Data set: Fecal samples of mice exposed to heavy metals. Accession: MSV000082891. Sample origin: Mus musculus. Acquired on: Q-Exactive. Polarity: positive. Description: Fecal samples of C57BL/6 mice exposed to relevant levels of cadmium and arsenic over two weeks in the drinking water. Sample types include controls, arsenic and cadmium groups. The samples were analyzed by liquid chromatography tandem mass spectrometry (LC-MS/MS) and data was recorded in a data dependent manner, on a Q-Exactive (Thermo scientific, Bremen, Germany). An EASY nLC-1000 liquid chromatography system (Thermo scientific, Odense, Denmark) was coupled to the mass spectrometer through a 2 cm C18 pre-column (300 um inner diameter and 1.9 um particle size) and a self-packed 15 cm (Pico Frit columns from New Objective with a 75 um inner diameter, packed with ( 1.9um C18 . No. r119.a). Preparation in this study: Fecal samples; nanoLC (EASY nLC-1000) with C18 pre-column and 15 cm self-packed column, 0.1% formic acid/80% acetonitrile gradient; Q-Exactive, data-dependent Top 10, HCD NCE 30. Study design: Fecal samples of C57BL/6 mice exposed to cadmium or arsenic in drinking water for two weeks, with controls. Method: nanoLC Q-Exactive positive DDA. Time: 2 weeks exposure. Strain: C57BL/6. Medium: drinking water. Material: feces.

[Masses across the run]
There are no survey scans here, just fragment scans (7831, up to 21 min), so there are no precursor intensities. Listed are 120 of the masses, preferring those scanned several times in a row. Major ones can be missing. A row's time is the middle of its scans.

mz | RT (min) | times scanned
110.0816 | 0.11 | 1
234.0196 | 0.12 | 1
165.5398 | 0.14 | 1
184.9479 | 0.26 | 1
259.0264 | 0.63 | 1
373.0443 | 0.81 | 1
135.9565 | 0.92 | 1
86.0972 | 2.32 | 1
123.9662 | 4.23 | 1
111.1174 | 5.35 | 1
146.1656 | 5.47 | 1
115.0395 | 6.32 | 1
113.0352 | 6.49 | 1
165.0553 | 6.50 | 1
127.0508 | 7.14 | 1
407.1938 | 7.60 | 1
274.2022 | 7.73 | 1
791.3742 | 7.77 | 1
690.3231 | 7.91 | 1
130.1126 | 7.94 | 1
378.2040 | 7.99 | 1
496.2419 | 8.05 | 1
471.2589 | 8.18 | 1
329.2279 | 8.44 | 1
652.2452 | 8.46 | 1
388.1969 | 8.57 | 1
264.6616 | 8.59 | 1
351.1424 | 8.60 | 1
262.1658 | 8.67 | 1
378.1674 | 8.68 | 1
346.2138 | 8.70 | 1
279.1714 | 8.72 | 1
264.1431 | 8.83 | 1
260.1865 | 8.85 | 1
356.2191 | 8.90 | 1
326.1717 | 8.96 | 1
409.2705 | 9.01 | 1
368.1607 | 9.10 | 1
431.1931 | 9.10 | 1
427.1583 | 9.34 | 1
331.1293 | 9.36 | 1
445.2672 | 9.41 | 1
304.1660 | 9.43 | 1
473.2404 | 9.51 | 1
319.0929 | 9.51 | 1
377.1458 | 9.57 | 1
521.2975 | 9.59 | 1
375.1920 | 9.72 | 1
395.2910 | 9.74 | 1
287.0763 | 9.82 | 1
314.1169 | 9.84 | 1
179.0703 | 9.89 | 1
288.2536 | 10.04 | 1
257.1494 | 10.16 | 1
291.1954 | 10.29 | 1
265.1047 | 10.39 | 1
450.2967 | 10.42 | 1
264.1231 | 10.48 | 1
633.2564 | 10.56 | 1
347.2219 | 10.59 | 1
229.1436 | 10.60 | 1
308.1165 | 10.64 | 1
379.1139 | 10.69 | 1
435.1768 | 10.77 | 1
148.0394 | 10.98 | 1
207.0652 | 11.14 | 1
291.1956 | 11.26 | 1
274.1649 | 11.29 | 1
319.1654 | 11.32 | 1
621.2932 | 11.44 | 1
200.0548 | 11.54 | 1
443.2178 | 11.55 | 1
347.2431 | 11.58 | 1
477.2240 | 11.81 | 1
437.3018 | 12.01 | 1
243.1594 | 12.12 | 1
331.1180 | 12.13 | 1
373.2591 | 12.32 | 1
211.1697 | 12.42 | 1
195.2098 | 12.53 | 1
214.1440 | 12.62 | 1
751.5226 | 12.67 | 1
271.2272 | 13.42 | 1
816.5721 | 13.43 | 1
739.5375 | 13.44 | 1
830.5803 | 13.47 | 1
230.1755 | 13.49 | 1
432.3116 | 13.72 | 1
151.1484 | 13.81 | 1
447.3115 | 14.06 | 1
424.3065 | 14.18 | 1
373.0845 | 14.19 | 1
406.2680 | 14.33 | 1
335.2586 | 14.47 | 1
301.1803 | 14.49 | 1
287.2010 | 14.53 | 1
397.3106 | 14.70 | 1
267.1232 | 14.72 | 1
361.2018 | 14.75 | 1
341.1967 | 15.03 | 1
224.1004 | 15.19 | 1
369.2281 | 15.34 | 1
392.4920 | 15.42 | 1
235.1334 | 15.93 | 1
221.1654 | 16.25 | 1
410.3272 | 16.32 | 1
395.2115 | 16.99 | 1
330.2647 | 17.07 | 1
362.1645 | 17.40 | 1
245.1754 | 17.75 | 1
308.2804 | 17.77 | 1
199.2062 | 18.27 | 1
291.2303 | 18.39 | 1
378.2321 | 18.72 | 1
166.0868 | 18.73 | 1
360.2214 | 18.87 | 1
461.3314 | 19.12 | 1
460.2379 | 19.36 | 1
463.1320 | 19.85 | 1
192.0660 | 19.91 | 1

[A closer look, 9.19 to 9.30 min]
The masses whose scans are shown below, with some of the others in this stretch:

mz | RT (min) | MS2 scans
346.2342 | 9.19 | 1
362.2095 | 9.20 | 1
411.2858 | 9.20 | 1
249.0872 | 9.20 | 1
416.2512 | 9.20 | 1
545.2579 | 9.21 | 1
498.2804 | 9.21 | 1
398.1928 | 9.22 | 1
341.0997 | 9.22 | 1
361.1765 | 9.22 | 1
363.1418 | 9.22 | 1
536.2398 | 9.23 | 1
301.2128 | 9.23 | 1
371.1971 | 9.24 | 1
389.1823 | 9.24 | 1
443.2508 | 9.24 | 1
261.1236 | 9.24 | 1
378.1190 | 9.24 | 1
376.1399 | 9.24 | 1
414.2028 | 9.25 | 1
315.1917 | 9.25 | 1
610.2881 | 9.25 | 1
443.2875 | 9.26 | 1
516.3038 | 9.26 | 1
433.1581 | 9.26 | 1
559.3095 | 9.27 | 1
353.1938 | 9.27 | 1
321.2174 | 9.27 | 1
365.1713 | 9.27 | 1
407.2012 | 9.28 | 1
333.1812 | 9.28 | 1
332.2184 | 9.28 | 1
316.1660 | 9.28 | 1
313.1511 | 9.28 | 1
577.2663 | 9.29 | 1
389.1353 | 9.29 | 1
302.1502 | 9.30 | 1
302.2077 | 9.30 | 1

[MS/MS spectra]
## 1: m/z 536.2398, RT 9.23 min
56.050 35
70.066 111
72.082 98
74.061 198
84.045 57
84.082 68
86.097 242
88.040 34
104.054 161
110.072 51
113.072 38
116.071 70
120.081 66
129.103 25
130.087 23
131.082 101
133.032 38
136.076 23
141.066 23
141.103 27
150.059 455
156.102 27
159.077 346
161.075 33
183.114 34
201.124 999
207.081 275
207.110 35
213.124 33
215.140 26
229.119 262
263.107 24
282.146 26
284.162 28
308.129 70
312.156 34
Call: C21H38N5O9S+; most likely C21H37N5O9S as [M+H]+. No structure assigned. Estimated probability 1.00.
Annotated peaks: 229.119 C10H17N2O4+ | 201.124 C9H17N2O3+ | 159.077 C6H11N2O3+ | 150.059 C5H12NO2S+ | 131.082 C5H11N2O2+ | 120.081 C8H10N+ | 116.071 C5H10NO2+ | 110.072 C5H8N3+ | 104.054 C4H10NS+ | 86.097 C5H12N+ | 84.082 C5H10N+ | 84.045 C4H6NO+ | 74.061 C3H8NO+ | 72.082 C4H10N+ | 70.066 C4H8N+

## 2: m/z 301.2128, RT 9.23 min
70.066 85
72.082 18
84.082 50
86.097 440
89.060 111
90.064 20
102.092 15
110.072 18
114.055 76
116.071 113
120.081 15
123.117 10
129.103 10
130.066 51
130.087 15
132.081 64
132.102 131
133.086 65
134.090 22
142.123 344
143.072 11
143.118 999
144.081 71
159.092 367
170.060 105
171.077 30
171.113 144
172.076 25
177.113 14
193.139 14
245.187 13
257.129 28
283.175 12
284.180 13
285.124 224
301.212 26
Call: C15H29N2O4+; most likely C15H28N2O4 as [M+H]+. No structure assigned. Estimated probability 0.97.
Annotated peaks: 301.212 C15H29N2O4+ (precursor) | 171.113 C8H15N2O2+ | 159.092 C10H11N2+ | 144.081 C10H10N+ | 143.118 C7H15N2O+ | 142.123 C8H16NO+ | 132.102 C6H14NO2+ | 132.081 C9H10N+ | 130.066 C9H8N+ | 116.071 C5H10NO2+ | 114.055 C5H8NO2+ | 86.097 C5H12N+ | 84.082 C5H10N+ | 70.066 C4H8N+

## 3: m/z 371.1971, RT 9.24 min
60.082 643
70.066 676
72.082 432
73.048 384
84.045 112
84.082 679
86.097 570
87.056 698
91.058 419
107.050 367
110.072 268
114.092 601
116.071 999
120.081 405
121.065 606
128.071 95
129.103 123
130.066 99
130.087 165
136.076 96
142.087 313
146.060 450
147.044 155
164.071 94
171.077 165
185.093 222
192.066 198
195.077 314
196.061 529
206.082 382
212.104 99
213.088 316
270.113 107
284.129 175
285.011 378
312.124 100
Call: C21H27N2O4+; most likely C21H27N2O4 as [M]+. No structure assigned. A better scan would help confirm this. Estimated probability 0.76.
Annotated peaks: 312.124 C18H18NO4+ (loss of C3H9N) | 284.129 C17H18NO3+ (loss of C4H9NO) | 270.113 C16H16NO3+ | 213.088 C9H13N2O4+ | 206.082 C11H12NO3+ | 196.061 C9H10NO4+ | 195.077 C9H11N2O3+ | 192.066 C10H10NO3+ | 185.093 C8H13N2O3+ | 171.077 C7H11N2O3+ | 164.071 C9H10NO2+ | 147.044 C9H7O2+ | 146.060 C9H8NO+ | 142.087 C7H12NO2+ | 136.076 C8H10NO+ | 130.087 C6H12NO2+ | 130.066 C9H8N+ | 129.103 C6H13N2O+ | 128.071 C6H10NO2+ | 121.065 C8H9O+ | 120.081 C8H10N+ | 116.071 C5H10NO2+ | 114.092 C6H12NO+ | 107.050 C7H7O+ | 87.056 C3H7N2O+ | 86.097 C5H12N+ | 84.082 C5H10N+ | 84.045 C4H6NO+ | 72.082 C4H10N+ | 70.066 C4H8N+ | 60.082 C3H10N+
Ranked candidates for C21H27N2O4 [M]+: C[N+](C)(C)C(Cc1ccc(O)cc1)C(=O)NC(Cc1ccccc1)C(=O)O (in silico), p=0.18 | something else, p=0.82

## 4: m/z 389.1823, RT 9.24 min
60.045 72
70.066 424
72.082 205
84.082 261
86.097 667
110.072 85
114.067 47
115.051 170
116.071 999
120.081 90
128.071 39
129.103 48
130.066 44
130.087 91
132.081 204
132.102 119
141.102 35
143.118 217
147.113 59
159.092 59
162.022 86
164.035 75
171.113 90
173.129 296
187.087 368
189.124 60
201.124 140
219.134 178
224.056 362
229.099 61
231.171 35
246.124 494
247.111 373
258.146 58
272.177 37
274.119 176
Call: Likely NC(CO)C(=O)NC(Cc1c[nH]c2ccccc12)C(=O)N1CCCC1C(=O)O or a close isomer (C19H24N4O5, [M+H]+). Estimated probability 0.72. Likely class: Carboxylic acids and derivatives.
Annotated peaks: 274.119 C14H16N3O3+ | 258.146 C11H20N3O4+ | 247.111 C16H13N3+• | 246.124 C13H16N3O2+ | 229.099 C13H13N2O2+ | 224.056 C10H10NO5+ | 219.134 C9H19N2O4+ | 201.124 C9H17N2O3+ | 189.124 C8H17N2O3+ | 187.087 C11H11N2O+ | 173.129 C8H17N2O2+ | 171.113 C8H15N2O2+ | 164.035 C8H6NO3+ | 159.092 C10H11N2+ | 147.113 C6H15N2O2+ | 143.118 C7H15N2O+ | 132.102 C6H14NO2+ | 132.081 C9H10N+ | 130.087 C6H12NO2+ | 130.066 C9H8N+ | 129.103 C6H13N2O+ | 120.081 C8H10N+ | 116.071 C5H10NO2+ | 115.051 C4H7N2O2+ | 114.067 C4H8N3O+ | 110.072 C5H8N3+ | 86.097 C5H12N+ | 84.082 C5H10N+ | 72.082 C4H10N+ | 70.066 C4H8N+ | 60.045 C2H6NO+

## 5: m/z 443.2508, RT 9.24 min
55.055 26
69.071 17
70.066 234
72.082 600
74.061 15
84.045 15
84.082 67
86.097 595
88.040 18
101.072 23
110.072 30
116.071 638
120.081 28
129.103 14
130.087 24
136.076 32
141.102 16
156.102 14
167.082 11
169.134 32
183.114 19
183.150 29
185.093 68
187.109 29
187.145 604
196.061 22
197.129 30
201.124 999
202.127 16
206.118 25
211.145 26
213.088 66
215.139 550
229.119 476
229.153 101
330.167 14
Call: C20H35N4O7+; most likely C20H34N4O7 as [M+H]+. No structure assigned. Estimated probability 0.96.
Annotated peaks: 229.119 C10H17N2O4+ | 215.139 C10H19N2O3+ | 213.088 C9H13N2O4+ | 201.124 C9H17N2O3+ | 187.145 C9H19N2O2+ | 185.093 C8H13N2O3+ | 116.071 C5H10NO2+ | 86.097 C5H12N+ | 84.082 C5H10N+ | 72.082 C4H10N+ | 70.066 C4H8N+

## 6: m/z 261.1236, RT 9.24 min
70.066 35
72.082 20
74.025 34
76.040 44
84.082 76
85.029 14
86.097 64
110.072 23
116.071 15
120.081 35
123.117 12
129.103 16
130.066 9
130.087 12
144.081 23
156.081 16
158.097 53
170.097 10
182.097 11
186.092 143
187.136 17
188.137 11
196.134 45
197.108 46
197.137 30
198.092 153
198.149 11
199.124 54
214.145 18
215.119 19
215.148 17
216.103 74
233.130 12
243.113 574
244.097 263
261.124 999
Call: C14H17N2O3+; most likely C14H16N2O3 as [M+H]+. No structure assigned. Estimated probability 0.82.
Annotated peaks: 261.124 C14H17N2O3+ (precursor) | 244.097 C14H14NO3+ (loss of NH3) | 243.113 C14H15N2O2+ (loss of H2O) | 216.103 C13H14NO2+ (loss of CH3NO) | 199.124 C13H15N2+ (loss of CH2O3) | 198.092 C13H12NO+ (loss of CH5NO2) | 197.108 C13H13N2+ (loss of CH2O2 + H2O) | 186.092 C12H12NO+ (loss of C2H5NO2) | 158.097 C11H12N+ | 120.081 C8H10N+ | 86.097 C5H12N+ | 84.082 C5H10N+ | 76.040 C2H6NO2+ | 74.025 C2H4NO2+ | 70.066 C4H8N+

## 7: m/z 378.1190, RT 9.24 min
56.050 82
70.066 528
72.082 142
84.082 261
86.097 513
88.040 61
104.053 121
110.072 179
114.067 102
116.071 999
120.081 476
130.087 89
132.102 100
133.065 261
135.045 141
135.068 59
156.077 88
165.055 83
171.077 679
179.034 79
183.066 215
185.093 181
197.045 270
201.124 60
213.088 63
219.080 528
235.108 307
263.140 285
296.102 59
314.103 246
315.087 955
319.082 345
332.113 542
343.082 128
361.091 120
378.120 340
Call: Mass differences fit H2O + NH3 to 343.082, CH2O2 + H2O to 314.103. By mass alone: 171.077 C7H11N2O3+, 156.077 C6H10N3O2+, 120.081 C8H10N+, 116.071 C5H10NO2+, 114.067 C4H8N3O+, 88.040 C3H6NO2+, 86.097 C5H12N+, 84.082 C5H10N+, 72.082 C4H10N+, 70.066 C4H8N+, 56.050 C3H6N+. Often a marker: 120.081 (phenylalanine immonium), 86.097 (leucine or isoleucine immonium), 84.082 (lysine or pipecolate immonium); isomers are possible. Formula: undetermined. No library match.

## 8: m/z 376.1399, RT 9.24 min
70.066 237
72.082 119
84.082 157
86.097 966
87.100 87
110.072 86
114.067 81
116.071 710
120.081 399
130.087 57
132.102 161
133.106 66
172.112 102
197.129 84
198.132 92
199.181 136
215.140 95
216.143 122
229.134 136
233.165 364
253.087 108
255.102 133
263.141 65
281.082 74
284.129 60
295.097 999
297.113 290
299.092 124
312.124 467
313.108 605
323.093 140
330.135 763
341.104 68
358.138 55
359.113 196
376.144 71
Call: The ion is C19H22NO7+. Estimated probability 0.98.
Annotated peaks: 376.144 C19H22NO7+ (precursor) | 359.113 C19H19O7+ (loss of NH3) | 341.104 C19H17O6+ (loss of H2O + NH3) | 330.135 C18H20NO5+ (loss of CH2O2) | 323.093 C19H15O5+ (loss of 2 H2O + NH3) | 313.108 C18H17O5+ (loss of CH5NO2) | 312.124 C18H18NO4+ (loss of CH2O2 + H2O) | 299.092 C17H15O5+ (loss of C2H7NO2) | 297.113 C18H17O4+ (loss of CH5NO3) | 295.097 C18H15O4+ | 284.129 C17H18NO3+ (loss of C2H4O4) | 281.082 C17H13O4+ | 255.102 C16H15O3+ | 253.087 C16H13O3+ | 172.112 C12H14N+ | 132.102 C6H14NO2+ | 130.087 C6H12NO2+ | 120.081 C8H10N+ | 116.071 C5H10NO2+ | 86.097 C5H12N+ | 84.082 C5H10N+ | 72.082 C4H10N+ | 70.066 C4H8N+

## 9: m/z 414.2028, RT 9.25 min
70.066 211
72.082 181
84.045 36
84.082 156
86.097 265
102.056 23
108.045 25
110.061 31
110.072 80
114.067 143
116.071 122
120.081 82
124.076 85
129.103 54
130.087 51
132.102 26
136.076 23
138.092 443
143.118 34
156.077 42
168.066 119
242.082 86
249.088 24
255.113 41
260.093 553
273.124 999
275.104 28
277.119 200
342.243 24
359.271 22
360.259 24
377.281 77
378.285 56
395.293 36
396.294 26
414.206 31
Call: By mass alone: 120.081 C8H10N+, 116.071 C5H10NO2+, 86.097 C5H12N+, 84.082 C5H10N+, 72.082 C4H10N+, 70.066 C4H8N+. Often a marker: 86.097 (leucine or isoleucine immonium), 84.082 (lysine or pipecolate immonium), 70.066 (proline immonium); isomers are possible. Candidate ion formulas, none certain: C22H28N3O5+ 0.44. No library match.

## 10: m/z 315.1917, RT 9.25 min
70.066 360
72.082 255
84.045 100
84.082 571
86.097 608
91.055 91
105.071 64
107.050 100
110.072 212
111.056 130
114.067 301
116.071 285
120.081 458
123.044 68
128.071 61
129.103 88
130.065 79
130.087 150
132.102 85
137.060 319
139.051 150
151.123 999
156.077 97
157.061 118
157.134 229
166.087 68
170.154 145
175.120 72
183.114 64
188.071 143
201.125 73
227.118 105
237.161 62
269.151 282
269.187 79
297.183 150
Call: Ion formula probably C15H27N2O5+. Another ion of the same compound would help confirm this. Estimated probability 0.80.
Annotated peaks: 297.183 C15H25N2O4+ (loss of H2O) | 269.187 C14H25N2O3+ (loss of CH2O2) | 269.151 C13H21N2O4+ (loss of C2H6O) | 237.161 C13H21N2O2+ (loss of C2H6O3) | 227.118 C14H15N2O+ | 201.125 C9H17N2O3+ | 183.114 C9H15N2O2+ | 170.154 C10H20NO+ | 166.087 C9H12NO2+ | 157.134 C8H17N2O+ | 157.061 C6H9N2O3+ | 151.123 C9H15N2+ | 139.051 C6H7N2O2+ | 137.060 C8H9O2+ | 132.102 C6H14NO2+ | 130.087 C6H12NO2+ | 130.065 C9H8N+ | 129.103 C6H13N2O+ | 128.071 C6H10NO2+ | 123.044 C7H7O2+ | 120.081 C8H10N+ | 116.071 C5H10NO2+ | 111.056 C5H7N2O+ | 107.050 C7H7O+ | 105.071 C8H9+ | 91.055 C7H7+ | 86.097 C5H12N+ | 84.082 C5H10N+ | 84.045 C4H6NO+ | 72.082 C4H10N+ | 70.066 C4H8N+

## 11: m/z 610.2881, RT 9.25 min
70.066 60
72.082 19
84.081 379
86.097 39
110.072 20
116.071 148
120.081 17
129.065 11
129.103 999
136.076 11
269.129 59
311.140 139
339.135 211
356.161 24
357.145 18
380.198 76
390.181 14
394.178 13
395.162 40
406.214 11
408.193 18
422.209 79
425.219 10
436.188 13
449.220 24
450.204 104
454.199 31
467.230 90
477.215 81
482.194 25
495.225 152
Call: C31H40N5O8+; most likely C31H39N5O8 as [M+H]+. No structure assigned. Estimated probability 0.98.
Annotated peaks: 495.225 C26H31N4O6+ | 477.215 C26H29N4O5+ | 467.230 C25H31N4O5+ | 450.204 C25H28N3O5+ | 422.209 C24H28N3O4+ | 395.162 C22H23N2O5+ | 380.198 C22H26N3O3+ | 339.135 C19H19N2O4+ | 311.140 C18H19N2O3+ | 269.129 C16H17N2O2+ | 129.103 C6H13N2O+ | 116.071 C5H10NO2+ | 84.081 C5H10N+ | 70.066 C4H8N+

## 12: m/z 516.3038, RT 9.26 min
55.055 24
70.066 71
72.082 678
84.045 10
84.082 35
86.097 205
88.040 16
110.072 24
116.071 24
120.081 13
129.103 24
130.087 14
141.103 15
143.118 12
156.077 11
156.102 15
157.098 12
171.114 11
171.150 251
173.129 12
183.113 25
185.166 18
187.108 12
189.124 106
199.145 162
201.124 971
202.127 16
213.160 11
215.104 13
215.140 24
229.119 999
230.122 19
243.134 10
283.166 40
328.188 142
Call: C23H42N5O8+; most likely C23H41N5O8 as [M+H]+. No structure assigned. Estimated probability 0.99.
Annotated peaks: 328.188 C15H26N3O5+ | 283.166 C14H23N2O4+ | 229.119 C10H17N2O4+ | 201.124 C9H17N2O3+ | 199.145 C10H19N2O2+ | 189.124 C8H17N2O3+ | 171.150 C9H19N2O+ | 86.097 C5H12N+ | 72.082 C4H10N+ | 70.066 C4H8N+

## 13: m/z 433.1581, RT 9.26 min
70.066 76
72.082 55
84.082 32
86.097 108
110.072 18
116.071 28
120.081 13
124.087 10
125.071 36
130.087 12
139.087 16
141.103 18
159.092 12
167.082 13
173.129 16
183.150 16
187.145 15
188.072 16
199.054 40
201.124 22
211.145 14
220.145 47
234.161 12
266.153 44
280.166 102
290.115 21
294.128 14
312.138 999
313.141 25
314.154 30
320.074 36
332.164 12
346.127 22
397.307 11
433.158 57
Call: By mass alone: 86.097 C5H12N+, 72.082 C4H10N+, 70.066 C4H8N+. Formula: undetermined. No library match.

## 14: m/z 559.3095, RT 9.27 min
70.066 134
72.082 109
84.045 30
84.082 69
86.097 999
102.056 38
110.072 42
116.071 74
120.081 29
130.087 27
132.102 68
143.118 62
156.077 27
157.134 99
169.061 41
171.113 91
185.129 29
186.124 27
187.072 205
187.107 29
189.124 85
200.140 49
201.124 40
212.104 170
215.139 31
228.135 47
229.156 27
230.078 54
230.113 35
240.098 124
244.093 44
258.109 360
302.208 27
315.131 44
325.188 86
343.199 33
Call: Ion formula probably C24H43N6O9+. Another ion of the same compound would help confirm this. Estimated probability 0.58.
Annotated peaks: 315.131 C12H19N4O6+ | 258.109 C10H16N3O5+ | 244.093 C9H14N3O5+ | 240.098 C10H14N3O4+ | 230.078 C8H12N3O5+ | 228.135 C10H18N3O3+ | 212.104 C9H14N3O3+ | 201.124 C9H17N2O3+ | 200.140 C9H18N3O2+ | 189.124 C8H17N2O3+ | 187.072 C7H11N2O4+ | 171.113 C8H15N2O2+ | 169.061 C7H9N2O3+ | 157.134 C8H17N2O+ | 143.118 C7H15N2O+ | 132.102 C6H14NO2+ | 116.071 C5H10NO2+ | 110.072 C5H8N3+ | 86.097 C5H12N+ | 84.082 C5H10N+ | 72.082 C4H10N+ | 70.066 C4H8N+

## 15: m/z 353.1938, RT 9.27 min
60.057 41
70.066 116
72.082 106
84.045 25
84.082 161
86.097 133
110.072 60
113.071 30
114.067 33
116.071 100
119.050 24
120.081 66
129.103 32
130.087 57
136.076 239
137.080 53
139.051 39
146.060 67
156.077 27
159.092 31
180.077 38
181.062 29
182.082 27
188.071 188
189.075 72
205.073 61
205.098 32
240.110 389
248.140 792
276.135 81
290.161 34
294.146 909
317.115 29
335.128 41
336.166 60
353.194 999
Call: Ion formula probably C15H25N6O4+. Estimated probability 0.63.
Annotated peaks: 353.194 C15H25N6O4+ (precursor) | 294.146 C14H20N3O4+ (loss of CH5N3) | 276.135 C14H18N3O3+ (loss of CH7N3O) | 248.140 C13H18N3O2+ | 240.110 C9H14N5O3+ | 205.073 C9H9N4O2+ | 188.071 C11H10NO2+ | 180.077 C8H10N3O2+ | 146.060 C9H8NO+ | 139.051 C6H7N2O2+ | 136.076 C8H10NO+ | 130.087 C6H12NO2+ | 120.081 C8H10N+ | 116.071 C5H10NO2+ | 110.072 C5H8N3+ | 86.097 C5H12N+ | 84.082 C5H10N+ | 72.082 C4H10N+ | 70.066 C4H8N+

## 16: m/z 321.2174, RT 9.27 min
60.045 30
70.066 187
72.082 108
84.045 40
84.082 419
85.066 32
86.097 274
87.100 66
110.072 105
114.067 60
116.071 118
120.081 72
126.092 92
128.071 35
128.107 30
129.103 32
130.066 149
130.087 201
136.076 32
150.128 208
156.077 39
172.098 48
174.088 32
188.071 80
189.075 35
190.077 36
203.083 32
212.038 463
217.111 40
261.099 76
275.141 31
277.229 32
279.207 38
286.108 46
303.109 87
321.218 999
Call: By mass alone: 150.128 C10H16N+, 130.066 C9H8N+, 128.071 C6H10NO2+, 120.081 C8H10N+, 116.071 C5H10NO2+, 86.097 C5H12N+, 85.066 C5H9O+, 84.082 C5H10N+, 84.045 C4H6NO+, 72.082 C4H10N+, 70.066 C4H8N+, 60.045 C2H6NO+. Often a marker: 130.066 (indole methylene), 120.081 (phenylalanine immonium), 86.097 (leucine or isoleucine immonium); isomers are possible. Formula: undetermined. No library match.

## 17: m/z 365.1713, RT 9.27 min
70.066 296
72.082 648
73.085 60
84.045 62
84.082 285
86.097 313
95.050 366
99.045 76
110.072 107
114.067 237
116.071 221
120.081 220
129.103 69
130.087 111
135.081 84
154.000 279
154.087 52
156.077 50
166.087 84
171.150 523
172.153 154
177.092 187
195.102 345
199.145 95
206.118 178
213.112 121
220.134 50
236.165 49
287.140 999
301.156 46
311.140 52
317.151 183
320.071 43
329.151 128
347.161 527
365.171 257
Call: Ion formula probably C18H25N2O6+. Estimated probability 0.83.
Annotated peaks: 365.171 C18H25N2O6+ (precursor) | 347.161 C18H23N2O5+ (loss of H2O) | 329.151 C18H21N2O4+ (loss of 2 H2O) | 317.151 C17H21N2O4+ (loss of CH4O2) | 311.140 C18H19N2O3+ (loss of 3 H2O) | 301.156 C17H21N2O3+ (loss of CH2O2 + H2O) | 287.140 C16H19N2O3+ (loss of C2H6O3) | 236.165 C14H22NO2+ | 220.134 C13H18NO2+ | 213.112 C11H17O4+ | 206.118 C12H16NO2+ | 199.145 C10H19N2O2+ | 195.102 C11H15O3+ | 177.092 C11H13O2+ | 171.150 C9H19N2O+ | 166.087 C9H12NO2+ | 154.087 C8H12NO2+ | 135.081 C9H11O+ | 130.087 C6H12NO2+ | 129.103 C6H13N2O+ | 120.081 C8H10N+ | 116.071 C5H10NO2+ | 99.045 C5H7O2+ | 95.050 C6H7O+ | 86.097 C5H12N+ | 84.082 C5H10N+ | 84.045 C4H6NO+ | 72.082 C4H10N+ | 70.066 C4H8N+

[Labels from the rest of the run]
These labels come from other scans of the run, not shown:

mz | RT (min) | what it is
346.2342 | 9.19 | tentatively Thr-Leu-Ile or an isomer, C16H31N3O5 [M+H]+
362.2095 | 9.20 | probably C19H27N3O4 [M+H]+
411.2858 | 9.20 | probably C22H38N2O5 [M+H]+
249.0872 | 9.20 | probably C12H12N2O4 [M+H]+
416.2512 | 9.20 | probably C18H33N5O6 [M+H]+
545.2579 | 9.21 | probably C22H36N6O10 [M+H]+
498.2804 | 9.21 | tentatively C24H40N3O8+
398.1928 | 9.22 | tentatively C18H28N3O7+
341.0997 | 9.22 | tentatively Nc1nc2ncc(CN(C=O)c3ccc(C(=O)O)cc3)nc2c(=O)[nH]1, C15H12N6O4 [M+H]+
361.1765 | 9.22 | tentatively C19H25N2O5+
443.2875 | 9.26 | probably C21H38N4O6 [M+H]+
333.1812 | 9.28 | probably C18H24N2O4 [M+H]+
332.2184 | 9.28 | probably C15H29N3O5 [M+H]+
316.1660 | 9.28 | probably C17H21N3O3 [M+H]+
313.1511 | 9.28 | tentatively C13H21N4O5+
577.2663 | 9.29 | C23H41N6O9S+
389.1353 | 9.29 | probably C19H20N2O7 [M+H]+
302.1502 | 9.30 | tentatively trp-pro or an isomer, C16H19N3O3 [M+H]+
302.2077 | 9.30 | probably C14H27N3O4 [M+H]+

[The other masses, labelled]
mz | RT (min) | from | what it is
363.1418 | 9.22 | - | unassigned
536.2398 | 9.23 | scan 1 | probably C21H37N5O9S [M+H]+
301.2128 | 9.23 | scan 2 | probably C15H28N2O4 [M+H]+
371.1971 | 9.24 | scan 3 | probably C21H27N2O4 [M]+
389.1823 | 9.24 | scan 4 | likely NC(CO)C(=O)NC(Cc1c[nH]c2ccccc12)C(=O)N1CCCC1C(=O)O or an isomer, C19H24N4O5 [M+H]+
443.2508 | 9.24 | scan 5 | probably C20H34N4O7 [M+H]+
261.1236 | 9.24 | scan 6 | probably C14H16N2O3 [M+H]+
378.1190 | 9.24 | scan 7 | unassigned
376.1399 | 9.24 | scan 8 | C19H22NO7+
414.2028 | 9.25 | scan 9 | unassigned
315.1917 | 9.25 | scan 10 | tentatively C15H27N2O5+
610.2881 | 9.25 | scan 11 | probably C31H39N5O8 [M+H]+
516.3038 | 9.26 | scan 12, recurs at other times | probably C23H41N5O8 [M+H]+ (perhaps background, or a peak's tail)
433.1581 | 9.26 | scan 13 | unassigned
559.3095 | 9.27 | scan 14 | tentatively C24H43N6O9+
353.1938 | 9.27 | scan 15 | tentatively C15H25N6O4+
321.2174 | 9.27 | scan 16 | unassigned
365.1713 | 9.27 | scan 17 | tentatively C18H25N2O6+
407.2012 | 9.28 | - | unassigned